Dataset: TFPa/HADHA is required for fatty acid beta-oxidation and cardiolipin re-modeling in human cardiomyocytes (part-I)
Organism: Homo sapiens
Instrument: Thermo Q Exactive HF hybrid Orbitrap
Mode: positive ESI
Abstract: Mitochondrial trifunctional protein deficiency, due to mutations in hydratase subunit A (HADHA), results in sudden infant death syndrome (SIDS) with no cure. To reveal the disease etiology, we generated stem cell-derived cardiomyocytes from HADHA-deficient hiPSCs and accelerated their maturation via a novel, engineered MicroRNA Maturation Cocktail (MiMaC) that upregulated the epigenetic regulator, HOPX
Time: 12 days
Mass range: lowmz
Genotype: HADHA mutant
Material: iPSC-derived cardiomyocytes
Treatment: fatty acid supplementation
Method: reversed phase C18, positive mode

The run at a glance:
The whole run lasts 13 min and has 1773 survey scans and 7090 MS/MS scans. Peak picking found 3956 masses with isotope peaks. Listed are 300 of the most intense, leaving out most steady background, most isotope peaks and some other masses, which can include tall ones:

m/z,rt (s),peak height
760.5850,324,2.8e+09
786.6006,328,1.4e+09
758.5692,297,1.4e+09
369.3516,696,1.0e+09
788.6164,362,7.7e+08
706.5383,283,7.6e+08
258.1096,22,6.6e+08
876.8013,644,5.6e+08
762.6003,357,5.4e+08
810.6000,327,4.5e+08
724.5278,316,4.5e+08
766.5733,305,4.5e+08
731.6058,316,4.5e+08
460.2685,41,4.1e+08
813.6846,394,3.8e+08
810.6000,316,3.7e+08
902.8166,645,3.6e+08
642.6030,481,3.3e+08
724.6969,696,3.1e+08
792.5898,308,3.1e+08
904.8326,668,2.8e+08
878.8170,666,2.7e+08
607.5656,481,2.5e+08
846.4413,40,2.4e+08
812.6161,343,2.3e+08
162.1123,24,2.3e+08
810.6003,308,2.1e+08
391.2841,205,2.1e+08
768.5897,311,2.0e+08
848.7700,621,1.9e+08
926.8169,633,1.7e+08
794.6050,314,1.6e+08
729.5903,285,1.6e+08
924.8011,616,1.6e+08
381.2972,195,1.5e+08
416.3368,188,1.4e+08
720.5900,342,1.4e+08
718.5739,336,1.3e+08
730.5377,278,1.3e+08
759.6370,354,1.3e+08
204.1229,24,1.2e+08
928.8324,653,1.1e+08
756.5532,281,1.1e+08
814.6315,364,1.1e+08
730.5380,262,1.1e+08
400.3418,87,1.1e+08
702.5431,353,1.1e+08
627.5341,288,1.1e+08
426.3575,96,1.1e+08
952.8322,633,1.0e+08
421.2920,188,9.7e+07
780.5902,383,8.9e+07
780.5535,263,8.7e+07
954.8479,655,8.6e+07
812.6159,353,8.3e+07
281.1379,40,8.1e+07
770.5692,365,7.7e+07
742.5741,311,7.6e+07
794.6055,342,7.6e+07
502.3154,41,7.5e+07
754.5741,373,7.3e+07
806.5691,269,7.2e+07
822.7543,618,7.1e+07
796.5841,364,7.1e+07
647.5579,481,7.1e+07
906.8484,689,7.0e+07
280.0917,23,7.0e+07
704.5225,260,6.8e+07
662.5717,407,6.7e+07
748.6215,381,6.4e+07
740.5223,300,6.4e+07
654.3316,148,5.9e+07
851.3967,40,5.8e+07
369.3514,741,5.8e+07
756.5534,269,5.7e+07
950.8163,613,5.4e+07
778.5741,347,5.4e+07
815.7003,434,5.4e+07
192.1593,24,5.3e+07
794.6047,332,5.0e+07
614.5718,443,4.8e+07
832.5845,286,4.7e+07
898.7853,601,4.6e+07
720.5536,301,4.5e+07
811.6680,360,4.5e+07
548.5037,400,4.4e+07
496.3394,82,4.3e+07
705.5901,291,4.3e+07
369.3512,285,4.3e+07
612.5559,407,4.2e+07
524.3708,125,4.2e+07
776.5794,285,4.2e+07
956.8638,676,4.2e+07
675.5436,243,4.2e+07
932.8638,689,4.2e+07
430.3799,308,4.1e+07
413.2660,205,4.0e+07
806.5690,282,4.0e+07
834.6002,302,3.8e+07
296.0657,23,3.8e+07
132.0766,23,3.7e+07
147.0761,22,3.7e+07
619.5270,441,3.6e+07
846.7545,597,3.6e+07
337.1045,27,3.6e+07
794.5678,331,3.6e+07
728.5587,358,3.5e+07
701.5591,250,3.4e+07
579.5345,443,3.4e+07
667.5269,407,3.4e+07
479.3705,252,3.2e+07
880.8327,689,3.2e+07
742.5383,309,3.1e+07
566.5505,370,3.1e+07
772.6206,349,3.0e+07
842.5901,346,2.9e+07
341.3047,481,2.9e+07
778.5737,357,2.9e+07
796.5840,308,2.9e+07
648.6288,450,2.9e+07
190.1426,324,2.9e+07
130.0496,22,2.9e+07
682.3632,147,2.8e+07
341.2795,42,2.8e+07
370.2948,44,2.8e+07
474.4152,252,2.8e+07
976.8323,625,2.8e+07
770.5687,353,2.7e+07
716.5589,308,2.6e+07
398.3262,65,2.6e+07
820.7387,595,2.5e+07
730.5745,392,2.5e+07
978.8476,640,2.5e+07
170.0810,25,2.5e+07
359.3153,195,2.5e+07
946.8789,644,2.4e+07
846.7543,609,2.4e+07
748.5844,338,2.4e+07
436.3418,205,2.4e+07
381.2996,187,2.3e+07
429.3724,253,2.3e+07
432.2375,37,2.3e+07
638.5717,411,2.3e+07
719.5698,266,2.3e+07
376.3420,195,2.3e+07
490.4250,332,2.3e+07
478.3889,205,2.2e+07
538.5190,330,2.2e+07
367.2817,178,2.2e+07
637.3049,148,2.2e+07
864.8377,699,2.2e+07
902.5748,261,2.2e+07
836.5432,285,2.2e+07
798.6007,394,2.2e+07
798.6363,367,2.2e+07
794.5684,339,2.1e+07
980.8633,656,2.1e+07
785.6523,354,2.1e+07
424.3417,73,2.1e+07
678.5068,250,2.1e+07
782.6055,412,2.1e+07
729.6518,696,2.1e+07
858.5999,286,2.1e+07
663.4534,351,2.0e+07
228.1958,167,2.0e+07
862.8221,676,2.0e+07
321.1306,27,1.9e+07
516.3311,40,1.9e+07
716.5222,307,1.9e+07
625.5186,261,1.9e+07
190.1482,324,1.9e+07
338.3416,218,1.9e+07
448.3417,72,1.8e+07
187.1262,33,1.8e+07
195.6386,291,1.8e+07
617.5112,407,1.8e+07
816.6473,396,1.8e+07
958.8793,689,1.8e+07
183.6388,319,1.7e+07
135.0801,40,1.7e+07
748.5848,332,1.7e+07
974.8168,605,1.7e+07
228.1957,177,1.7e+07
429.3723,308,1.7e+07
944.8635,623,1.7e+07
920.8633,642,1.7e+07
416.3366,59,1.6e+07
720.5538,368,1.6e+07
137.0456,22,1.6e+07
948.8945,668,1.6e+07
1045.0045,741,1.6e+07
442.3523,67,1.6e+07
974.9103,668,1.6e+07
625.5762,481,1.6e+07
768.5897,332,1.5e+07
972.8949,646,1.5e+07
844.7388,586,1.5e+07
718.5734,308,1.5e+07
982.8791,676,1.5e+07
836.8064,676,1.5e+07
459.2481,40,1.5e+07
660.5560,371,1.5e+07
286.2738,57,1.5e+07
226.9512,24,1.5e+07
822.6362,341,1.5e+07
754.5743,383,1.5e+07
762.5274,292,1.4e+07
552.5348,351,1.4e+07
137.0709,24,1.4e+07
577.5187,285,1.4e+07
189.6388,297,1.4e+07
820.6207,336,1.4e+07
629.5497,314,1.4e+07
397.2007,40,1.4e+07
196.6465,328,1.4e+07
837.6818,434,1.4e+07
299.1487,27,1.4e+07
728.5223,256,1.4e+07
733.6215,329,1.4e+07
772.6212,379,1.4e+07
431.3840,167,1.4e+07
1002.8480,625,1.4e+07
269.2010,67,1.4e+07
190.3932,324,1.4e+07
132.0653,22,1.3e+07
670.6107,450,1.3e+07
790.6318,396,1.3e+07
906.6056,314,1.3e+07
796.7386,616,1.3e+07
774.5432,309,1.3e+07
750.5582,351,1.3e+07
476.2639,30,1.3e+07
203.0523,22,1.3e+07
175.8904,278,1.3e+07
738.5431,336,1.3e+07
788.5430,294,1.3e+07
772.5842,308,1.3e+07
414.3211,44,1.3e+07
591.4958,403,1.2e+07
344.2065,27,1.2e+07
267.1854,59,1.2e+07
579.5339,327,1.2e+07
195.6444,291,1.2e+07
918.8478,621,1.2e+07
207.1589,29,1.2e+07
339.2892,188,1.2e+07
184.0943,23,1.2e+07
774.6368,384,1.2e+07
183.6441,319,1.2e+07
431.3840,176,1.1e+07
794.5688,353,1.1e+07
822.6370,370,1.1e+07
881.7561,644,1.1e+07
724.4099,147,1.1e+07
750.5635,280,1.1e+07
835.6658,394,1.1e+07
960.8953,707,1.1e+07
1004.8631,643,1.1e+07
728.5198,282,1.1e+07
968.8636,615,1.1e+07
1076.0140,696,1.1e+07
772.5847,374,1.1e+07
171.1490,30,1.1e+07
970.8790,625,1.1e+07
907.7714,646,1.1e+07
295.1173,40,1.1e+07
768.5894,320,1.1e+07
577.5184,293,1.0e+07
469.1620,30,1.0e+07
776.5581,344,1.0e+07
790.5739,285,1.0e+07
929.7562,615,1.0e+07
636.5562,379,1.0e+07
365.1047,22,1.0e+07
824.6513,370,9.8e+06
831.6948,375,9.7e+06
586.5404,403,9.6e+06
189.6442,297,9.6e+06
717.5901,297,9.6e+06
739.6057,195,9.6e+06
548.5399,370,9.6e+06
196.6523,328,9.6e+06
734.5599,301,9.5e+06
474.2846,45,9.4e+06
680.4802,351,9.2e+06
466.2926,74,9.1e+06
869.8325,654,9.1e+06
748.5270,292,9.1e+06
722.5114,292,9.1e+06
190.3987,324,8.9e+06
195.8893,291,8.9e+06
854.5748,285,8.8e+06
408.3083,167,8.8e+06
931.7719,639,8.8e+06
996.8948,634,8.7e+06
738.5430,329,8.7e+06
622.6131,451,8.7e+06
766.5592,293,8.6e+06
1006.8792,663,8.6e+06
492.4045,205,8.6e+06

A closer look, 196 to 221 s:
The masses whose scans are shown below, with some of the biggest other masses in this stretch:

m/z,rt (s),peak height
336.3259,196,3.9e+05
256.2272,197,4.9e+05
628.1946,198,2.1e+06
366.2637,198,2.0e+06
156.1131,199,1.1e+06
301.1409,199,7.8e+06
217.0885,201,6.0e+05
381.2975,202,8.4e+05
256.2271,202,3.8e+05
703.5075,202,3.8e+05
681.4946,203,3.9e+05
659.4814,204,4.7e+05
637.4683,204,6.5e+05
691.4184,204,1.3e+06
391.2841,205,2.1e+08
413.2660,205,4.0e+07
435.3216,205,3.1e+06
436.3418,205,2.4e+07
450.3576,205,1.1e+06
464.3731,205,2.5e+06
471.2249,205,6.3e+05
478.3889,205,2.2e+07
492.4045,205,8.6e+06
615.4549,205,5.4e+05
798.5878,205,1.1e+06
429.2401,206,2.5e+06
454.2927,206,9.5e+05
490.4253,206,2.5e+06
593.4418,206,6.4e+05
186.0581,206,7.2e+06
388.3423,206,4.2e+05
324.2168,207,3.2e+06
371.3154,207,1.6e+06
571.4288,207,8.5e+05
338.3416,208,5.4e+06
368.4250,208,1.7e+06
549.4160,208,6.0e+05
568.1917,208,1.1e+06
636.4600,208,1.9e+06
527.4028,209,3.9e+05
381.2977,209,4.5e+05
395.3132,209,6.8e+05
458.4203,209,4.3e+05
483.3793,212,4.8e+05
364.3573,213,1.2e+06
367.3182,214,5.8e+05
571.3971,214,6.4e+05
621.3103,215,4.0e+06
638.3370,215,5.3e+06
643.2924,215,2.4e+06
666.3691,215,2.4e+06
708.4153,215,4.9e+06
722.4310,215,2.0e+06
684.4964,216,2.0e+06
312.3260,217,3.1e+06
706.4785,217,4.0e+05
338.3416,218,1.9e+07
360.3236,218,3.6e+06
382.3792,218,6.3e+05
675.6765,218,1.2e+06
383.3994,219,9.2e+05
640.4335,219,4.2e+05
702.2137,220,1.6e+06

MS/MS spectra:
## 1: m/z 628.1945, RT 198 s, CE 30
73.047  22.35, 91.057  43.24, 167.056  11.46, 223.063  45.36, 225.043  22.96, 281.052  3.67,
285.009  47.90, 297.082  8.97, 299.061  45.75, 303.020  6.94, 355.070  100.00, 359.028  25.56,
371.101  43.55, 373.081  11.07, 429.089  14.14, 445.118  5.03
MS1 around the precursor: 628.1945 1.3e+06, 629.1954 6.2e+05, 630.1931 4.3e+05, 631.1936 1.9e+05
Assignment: Likely siloxane background ion. Estimated probability 0.95.

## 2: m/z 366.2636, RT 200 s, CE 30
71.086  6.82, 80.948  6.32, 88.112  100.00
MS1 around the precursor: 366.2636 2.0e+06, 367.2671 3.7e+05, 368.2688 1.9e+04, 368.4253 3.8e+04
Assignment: Ion formula probably C21H36NO4+. Estimated probability 0.74.
Assigned peaks: 88.112: C5H14N+ | 71.086: C5H11+

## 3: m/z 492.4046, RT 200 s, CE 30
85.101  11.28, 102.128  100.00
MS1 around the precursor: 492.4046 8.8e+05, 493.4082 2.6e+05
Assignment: Ion formula probably C30H54NO4+. Estimated probability 0.50.
Assigned peaks: 102.128: C6H16N+ | 85.101: C6H13+

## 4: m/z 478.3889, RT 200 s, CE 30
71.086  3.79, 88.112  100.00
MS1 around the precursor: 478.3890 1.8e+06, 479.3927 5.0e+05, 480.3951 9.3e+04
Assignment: Ion formula probably C29H52NO4+. Estimated probability 0.74.
Assigned peaks: 88.112: C5H14N+

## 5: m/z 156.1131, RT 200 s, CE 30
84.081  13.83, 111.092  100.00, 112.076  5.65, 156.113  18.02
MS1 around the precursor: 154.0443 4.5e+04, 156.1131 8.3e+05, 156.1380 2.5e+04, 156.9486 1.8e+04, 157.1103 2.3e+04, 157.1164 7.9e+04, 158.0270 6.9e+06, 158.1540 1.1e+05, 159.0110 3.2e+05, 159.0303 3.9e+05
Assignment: Ion C7H14N3O+, likely [M+H]+ of C7H13N3O; structure open. Estimated probability 0.71.
Assigned peaks: 156.113: precursor | 112.076: C6H10NO+ loss of CH4N2 | 111.092: C6H11N2+ loss of CH3NO | 84.081: C5H10N+ loss of C2H4N2O

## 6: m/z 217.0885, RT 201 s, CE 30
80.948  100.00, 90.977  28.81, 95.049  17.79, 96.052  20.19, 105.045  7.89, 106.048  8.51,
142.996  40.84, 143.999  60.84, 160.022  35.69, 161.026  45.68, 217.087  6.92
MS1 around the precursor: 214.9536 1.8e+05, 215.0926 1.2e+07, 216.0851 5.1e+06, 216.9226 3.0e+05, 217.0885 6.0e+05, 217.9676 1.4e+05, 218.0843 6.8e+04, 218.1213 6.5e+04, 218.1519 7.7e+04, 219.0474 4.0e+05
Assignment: Neutral losses: C4H8 to 161.026. Low-mass fragments fit 95.049 C6H7O+. Formula: undetermined. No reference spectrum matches.

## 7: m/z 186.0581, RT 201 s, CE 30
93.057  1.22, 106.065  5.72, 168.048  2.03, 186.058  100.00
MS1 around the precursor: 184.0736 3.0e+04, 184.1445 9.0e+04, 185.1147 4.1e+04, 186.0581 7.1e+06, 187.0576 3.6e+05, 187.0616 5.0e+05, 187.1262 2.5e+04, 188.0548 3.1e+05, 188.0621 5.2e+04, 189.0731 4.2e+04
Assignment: Ion formula probably C8H12NO2S+. The call may need more than this one scan. Estimated probability 0.81.
Assigned peaks: 186.058: precursor | 168.048: C8H10NOS+ loss of H2O | 106.065: C7H8N+ loss of CH4O2S | 93.057: C6H7N+•

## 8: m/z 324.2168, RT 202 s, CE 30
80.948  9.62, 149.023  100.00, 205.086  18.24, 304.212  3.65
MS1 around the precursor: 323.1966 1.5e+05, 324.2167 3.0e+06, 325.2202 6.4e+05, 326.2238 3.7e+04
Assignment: Tentatively 2-O-(3-methylbutyl) 1-O-pentyl benzene-1,2-dicarboxylate, CCCCCOC(=O)c1ccccc1C(=O)OCCC(C)C or a related isomer (C18H26O4, [M+NH4]+). Estimated probability 0.50.
Assigned peaks: 149.023: C8H5O3+

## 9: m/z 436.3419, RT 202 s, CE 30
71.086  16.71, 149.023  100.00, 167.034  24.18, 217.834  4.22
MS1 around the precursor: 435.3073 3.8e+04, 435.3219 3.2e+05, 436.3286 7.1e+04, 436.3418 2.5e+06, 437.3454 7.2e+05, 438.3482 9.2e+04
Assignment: Ion C26H46NO4+, likely [M+NH4]+ of C26H42O4; structure open. Estimated probability 0.93.
Ranked candidates for C26H42O4 [M+NH4]+: Dinonyl phthalate, CCCCCCCCCOC(=O)c1ccccc1C(=O)OCCCCCCCCC 0.11 | Octyl decyl phthalate, CCCCCCCCCCOC(=O)c1ccccc1C(=O)OCCCCCCCC 0.05 | 1-O-heptyl 2-O-undecyl benzene-1,2-dicarboxylate, CCCCCCCCCCCOC(=O)c1ccccc1C(=O)OCCCCCCC 0.04 | bis(2-ethylheptyl) benzene-1,2-dicarboxylate, CCCCCC(CC)COC(=O)c1ccccc1C(=O)OCC(CC)CCCCC 0.03 | something else 0.77
Assigned peaks: 167.034: C8H7O4+ | 149.023: C8H5O3+ | 71.086: C5H11+

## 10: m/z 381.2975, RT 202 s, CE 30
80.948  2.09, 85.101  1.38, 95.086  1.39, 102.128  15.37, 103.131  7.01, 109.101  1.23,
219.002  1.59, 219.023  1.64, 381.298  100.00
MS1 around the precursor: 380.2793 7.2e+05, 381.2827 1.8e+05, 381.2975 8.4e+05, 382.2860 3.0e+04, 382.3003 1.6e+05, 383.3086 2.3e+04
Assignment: Ion formula probably C21H42NaO4+. This scan alone may not settle the call.

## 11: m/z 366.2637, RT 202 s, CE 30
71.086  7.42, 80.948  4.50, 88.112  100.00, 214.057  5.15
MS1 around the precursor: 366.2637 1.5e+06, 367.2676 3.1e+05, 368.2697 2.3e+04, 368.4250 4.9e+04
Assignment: Ion formula probably C21H36NO4+. Estimated probability 0.74.
Assigned peaks: 88.112: C5H14N+ | 71.086: C5H11+

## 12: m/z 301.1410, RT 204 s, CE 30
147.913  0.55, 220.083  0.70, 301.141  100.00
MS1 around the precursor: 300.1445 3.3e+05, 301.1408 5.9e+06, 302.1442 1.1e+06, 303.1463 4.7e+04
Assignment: The ion is C16H22NaO4+. This scan alone may not settle the call.

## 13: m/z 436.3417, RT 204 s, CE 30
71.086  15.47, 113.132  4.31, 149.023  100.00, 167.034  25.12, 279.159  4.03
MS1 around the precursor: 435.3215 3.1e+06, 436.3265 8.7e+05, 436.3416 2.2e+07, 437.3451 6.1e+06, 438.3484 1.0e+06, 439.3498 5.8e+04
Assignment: Ion C26H46NO4+, likely [M+NH4]+ of C26H42O4; structure open. Estimated probability 0.93.
Ranked candidates for C26H42O4 [M+NH4]+: Dinonyl phthalate, CCCCCCCCCOC(=O)c1ccccc1C(=O)OCCCCCCCCC 0.11 | Octyl decyl phthalate, CCCCCCCCCCOC(=O)c1ccccc1C(=O)OCCCCCCCC 0.05 | 1-O-heptyl 2-O-undecyl benzene-1,2-dicarboxylate, CCCCCCCCCCCOC(=O)c1ccccc1C(=O)OCCCCCCC 0.04 | bis(2-ethylheptyl) benzene-1,2-dicarboxylate, CCCCCC(CC)COC(=O)c1ccccc1C(=O)OCC(CC)CCCCC 0.03 | something else 0.77
Assigned peaks: 279.159: C16H23O4+ | 167.034: C8H7O4+ | 149.023: C8H5O3+ | 113.132: C8H17+ | 71.086: C5H11+

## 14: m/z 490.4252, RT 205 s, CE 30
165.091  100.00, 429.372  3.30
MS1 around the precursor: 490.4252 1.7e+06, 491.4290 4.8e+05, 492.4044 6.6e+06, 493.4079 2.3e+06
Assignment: The ion is C31H56NO3+. Estimated probability 0.96. Likely class: Prenol lipids.
Assigned peaks: 165.091: C10H13O2+

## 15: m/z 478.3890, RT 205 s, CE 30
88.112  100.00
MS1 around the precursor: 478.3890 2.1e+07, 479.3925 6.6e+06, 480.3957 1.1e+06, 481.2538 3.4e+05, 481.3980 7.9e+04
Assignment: Ion formula probably C29H52NO4+. Estimated probability 0.81.
Assigned peaks: 88.112: C5H14N+

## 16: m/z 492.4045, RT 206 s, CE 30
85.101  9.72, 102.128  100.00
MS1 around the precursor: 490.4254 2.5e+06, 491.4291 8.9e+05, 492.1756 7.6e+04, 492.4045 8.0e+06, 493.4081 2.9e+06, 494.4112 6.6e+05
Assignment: Ion formula probably C30H54NO4+. Estimated probability 0.79.
Assigned peaks: 102.128: C6H16N+ | 85.101: C6H13+

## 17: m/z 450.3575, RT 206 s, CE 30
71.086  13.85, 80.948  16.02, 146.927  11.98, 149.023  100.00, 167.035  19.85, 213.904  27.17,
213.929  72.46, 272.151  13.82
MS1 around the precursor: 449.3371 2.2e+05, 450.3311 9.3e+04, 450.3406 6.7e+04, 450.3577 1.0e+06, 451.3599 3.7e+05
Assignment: Ion formula probably C27H48NO4+. Some main peaks are unassigned, so the spectrum may be mixed.

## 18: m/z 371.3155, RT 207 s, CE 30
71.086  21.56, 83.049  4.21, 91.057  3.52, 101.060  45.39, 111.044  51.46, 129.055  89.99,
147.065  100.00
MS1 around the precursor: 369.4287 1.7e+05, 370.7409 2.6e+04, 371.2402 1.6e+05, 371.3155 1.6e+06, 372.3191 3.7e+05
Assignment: [M+H]+, C22H42O4, CCCCC(CC)COC(=O)CCCCC(=O)OCC(CC)CCCC, Di(2-ethylhexyl) adipate [level 2].
Assigned peaks: 147.065: C6H11O4+ | 129.055: C6H9O3+ | 111.044: C6H7O2+ | 101.060: C5H9O2+ | 71.086: C5H11+

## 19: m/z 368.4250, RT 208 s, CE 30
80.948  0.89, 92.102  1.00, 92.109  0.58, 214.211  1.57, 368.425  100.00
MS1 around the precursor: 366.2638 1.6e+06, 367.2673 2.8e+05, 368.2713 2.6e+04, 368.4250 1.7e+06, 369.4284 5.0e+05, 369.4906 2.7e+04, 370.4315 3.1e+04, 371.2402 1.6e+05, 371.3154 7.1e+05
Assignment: Ion formula probably C25H54N+.

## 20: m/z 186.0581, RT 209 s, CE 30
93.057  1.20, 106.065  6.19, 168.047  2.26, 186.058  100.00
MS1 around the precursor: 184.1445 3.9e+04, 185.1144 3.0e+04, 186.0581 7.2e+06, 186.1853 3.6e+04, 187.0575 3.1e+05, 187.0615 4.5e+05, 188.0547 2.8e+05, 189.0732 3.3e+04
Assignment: Ion formula probably C8H12NO2S+. The call may need more than this one scan. Estimated probability 0.82.
Assigned peaks: 186.058: precursor | 168.047: C8H10NOS+ loss of H2O | 106.065: C7H8N+ loss of CH4O2S | 93.057: C6H7N+•

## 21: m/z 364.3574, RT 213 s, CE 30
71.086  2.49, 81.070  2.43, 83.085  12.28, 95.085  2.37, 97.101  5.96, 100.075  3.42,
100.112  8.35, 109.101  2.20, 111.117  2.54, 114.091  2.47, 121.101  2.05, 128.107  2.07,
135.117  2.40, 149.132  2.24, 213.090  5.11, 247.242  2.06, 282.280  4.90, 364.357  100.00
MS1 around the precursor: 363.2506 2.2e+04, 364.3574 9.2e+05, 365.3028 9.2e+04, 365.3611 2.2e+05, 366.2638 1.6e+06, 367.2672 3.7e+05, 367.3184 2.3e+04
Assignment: Ion C24H46NO+, likely [M+H]+ of C24H45NO; structure open. Estimated probability 0.86.
Assigned peaks: 364.357: precursor | 282.280: C18H36NO+ loss of C6H10 | 247.242: C18H31+ | 149.132: C11H17+ | 135.117: C10H15+ | 128.107: C7H14NO+ | 121.101: C9H13+ | 114.091: C6H12NO+ | 111.117: C8H15+ | 109.101: C8H13+ | 100.112: C6H14N+ | 100.075: C5H10NO+ | 97.101: C7H13+ | 95.085: C7H11+ | 83.085: C6H11+ | 81.070: C6H9+ | 71.086: C5H11+

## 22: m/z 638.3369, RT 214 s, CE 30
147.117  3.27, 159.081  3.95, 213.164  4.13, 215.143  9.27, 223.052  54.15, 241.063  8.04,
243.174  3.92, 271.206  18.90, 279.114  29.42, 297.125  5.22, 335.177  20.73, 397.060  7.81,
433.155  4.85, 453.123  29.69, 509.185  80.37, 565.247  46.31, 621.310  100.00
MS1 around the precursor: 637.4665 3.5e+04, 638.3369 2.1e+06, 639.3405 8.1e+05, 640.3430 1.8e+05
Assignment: Ion formula probably C33H54NO7P2+. Estimated probability 0.59.
Ranked candidates for C33H50O7P2 [M+NH4]+: CC(C)(C)c1ccc(OP2OCC3(CO2)COP(=O)(Oc2ccc(C(C)(C)C)cc2C(C)(C)C)OC3)c(C(C)(C)C)c1 0.39 | something else 0.61
Assigned peaks: 621.310: C33H51O7P2+ loss of NH3 | 565.247: C29H43O7P2+ loss of C4H11N | 509.185: C25H35O7P2+ | 453.123: C21H27O7P2+ | 433.155: C19H31O7P2+ | 397.060: C17H19O7P2+ | 335.177: C19H28O3P+ | 297.125: C15H22O4P+ | 279.114: C15H20O3P+ | 271.206: C19H27O+ | 241.063: C11H14O4P+ | 223.052: C11H12O3P+ | 215.143: C15H19O+ | 213.164: C16H21+

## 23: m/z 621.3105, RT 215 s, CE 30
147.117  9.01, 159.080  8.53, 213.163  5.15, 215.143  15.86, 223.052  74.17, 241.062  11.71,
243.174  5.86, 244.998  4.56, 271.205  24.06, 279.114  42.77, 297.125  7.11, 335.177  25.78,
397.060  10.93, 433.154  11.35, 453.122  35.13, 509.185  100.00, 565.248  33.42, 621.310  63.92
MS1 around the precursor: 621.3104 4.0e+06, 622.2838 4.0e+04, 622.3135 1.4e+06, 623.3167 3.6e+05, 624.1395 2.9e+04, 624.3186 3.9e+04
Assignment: Appears at about the same time as scan 22, and the two masses fit one molecule, C33H50O7P2, as [M+NH4]+ there and [M+H]+ here. So this ion is probably C33H51O7P2+.
Assigned peaks: 621.310: precursor | 565.248: C29H43O7P2+ loss of C4H8 | 509.185: C25H35O7P2+ | 453.122: C21H27O7P2+ | 433.154: C19H31O7P2+ | 397.060: C17H19O7P2+ | 335.177: C19H28O3P+ | 297.125: C15H22O4P+ | 279.114: C15H20O3P+ | 271.205: C19H27O+ | 243.174: C17H23O+ | 241.062: C11H14O4P+ | 223.052: C11H12O3P+ | 215.143: C15H19O+ | 213.163: C16H21+ | 159.080: C11H11O+ | 147.117: C11H15+

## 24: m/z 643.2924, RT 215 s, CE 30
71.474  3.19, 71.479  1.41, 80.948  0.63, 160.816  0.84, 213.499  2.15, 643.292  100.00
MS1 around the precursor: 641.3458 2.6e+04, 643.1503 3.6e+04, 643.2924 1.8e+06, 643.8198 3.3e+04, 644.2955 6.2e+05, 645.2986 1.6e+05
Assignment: Elutes with scan 23, and the two masses fit one molecule, C33H50O7P2, as [M+H]+ there and [M+Na]+ here. That would make the ion C33H50NaO7P2+.

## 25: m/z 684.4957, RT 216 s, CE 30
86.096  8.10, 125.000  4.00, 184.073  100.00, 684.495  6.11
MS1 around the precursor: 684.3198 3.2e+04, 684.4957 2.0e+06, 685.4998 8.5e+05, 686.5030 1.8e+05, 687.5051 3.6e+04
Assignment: Ion C38H71NO7P+, likely [M+H-H2O]+ of C38H72NO8P; structure open. Estimated probability 0.82.
Assigned peaks: 684.495: precursor | 184.073: C5H15NO4P+ | 86.096: C5H12N+

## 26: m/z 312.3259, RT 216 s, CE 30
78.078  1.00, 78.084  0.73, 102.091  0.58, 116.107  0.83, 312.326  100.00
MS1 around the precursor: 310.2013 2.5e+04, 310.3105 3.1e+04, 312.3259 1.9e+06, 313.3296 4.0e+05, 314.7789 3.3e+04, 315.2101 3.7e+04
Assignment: The ion is C20H42NO+. This scan alone may not settle the call.

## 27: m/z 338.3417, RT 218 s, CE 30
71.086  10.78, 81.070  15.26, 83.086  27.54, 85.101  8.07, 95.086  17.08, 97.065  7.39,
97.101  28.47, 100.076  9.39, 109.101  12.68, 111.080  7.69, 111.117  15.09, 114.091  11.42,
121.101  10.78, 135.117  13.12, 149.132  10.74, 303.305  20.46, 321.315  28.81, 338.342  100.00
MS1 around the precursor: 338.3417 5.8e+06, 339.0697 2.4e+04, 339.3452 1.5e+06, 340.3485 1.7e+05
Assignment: The ion is C22H44NO+. Possibly formed in the source. Estimated probability 1.00.
Assigned peaks: 338.342: precursor | 321.315: C22H41O+ loss of NH3 | 303.305: C22H39+ loss of H2O + NH3 | 149.132: C11H17+ | 135.117: C10H15+ | 121.101: C9H13+ | 114.091: C6H12NO+ | 111.117: C8H15+ | 111.080: C7H11O+ | 109.101: C8H13+ | 100.076: C5H10NO+ | 97.101: C7H13+ | 97.065: C6H9O+ | 95.086: C7H11+ | 85.101: C6H13+ | 83.086: C6H11+ | 81.070: C6H9+ | 71.086: C5H11+

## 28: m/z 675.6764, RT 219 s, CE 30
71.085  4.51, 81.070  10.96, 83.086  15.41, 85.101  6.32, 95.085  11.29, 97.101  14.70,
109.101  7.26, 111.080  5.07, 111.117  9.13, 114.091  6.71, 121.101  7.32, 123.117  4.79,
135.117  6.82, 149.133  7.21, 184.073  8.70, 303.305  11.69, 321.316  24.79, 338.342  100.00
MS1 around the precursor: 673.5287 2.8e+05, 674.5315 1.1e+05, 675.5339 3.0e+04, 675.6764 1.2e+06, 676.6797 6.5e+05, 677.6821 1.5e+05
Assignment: Comes out with scan 27, and together they fit one molecule, C22H43NO, as [M+H]+ there and [2M+H]+ here. So this ion is probably C44H87N2O2+.
Assigned peaks: 338.342: C22H44NO+ | 321.316: C22H41O+ | 303.305: C22H39+ | 149.133: C11H17+ | 135.117: C10H15+ | 123.117: C9H15+ | 121.101: C9H13+ | 114.091: C6H12NO+ | 111.117: C8H15+ | 111.080: C7H11O+ | 109.101: C8H13+ | 97.101: C7H13+ | 95.085: C7H11+ | 85.101: C6H13+ | 83.086: C6H11+ | 81.070: C6H9+ | 71.085: C5H11+

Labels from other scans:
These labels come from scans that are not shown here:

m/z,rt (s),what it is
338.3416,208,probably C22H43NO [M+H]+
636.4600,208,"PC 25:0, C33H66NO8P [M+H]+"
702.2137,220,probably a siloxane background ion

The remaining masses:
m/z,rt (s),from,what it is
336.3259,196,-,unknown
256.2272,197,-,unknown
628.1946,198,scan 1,probably a siloxane background ion
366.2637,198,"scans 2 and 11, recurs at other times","tentatively C21H36NO4+ (perhaps background, or a peak's tail)"
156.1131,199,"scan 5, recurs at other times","probably C7H13N3O [M+H]+ (perhaps background, or a peak's tail)"
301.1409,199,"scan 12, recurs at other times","probably C16H22NaO4+ (perhaps background, or a peak's tail)"
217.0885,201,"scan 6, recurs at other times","unknown (perhaps background, or a peak's tail)"
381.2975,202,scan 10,tentatively C21H42NaO4+
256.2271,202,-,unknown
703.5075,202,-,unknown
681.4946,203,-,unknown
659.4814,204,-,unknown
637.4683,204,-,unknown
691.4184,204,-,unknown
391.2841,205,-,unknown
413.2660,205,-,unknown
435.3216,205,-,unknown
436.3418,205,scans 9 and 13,probably C26H42O4 [M+NH4]+
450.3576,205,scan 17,tentatively C27H48NO4+ (the spectrum may be mixed)
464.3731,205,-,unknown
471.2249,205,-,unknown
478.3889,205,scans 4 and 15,tentatively C29H52NO4+
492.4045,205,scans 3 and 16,tentatively C30H54NO4+
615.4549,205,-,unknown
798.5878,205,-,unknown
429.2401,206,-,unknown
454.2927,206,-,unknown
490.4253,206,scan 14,C31H56NO3+
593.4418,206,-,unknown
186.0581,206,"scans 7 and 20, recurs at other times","tentatively C8H12NO2S+ (perhaps background, or a peak's tail)"
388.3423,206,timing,"probably [M+NH4]+ of the molecule that gives 371.3154 (putatively Di(2-ethylhexyl) adipate), usually a lab contaminant"
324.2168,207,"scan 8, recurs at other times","tentatively 2-O-(3-methylbutyl) 1-O-pentyl benzene-1,2-dicarboxylate or an isomer, C18H26O4 [M+NH4]+, usually a lab contaminant (perhaps background, or a peak's tail)"
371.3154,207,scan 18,"putatively Di(2-ethylhexyl) adipate, C22H42O4 [M+H]+, usually a lab contaminant"
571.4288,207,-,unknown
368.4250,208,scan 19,tentatively C25H54N+
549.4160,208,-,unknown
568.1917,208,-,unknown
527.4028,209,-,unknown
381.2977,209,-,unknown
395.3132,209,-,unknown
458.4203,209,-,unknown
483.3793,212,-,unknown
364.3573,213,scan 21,probably C24H45NO [M+H]+
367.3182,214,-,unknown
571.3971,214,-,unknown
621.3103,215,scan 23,probably C33H50O7P2 [M+H]+
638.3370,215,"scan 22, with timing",probably [M+NH4]+ of the molecule that gives 621.3103 (C33H50O7P2)
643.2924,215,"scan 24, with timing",probably [M+Na]+ of the molecule that gives 621.3103 (C33H50O7P2)
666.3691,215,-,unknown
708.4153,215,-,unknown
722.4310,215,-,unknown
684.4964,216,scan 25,probably C38H72NO8P [M+H-H2O]+
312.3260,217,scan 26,probably C20H42NO+
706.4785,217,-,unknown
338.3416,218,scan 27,"C22H44NO+, which with 360.3236 and 675.6765 fits [M+H]+ of C22H43NO"
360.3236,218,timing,probably [M+Na]+ of the molecule that gives 338.3416 (C22H43NO)
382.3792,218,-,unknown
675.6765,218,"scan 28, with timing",probably [2M+H]+ of the molecule that gives 338.3416 (C22H43NO)
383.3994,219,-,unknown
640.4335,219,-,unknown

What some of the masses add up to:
- At 207 s, 2 masses probably come from one molecule, putatively Di(2-ethylhexyl) adipate (C22H42O4), usually a lab contaminant: 371.3154 [M+H]+ and 388.3423 [M+NH4]+.
- At 215 s, 3 masses probably come from one molecule, C33H50O7P2: 621.3103 [M+H]+, 643.2924 [M+Na]+ and 638.3370 [M+NH4]+.
- At 218 s, 3 masses probably come from one molecule, C22H43NO: 338.3416 [M+H]+, 360.3236 [M+Na]+ and 675.6765 [2M+H]+.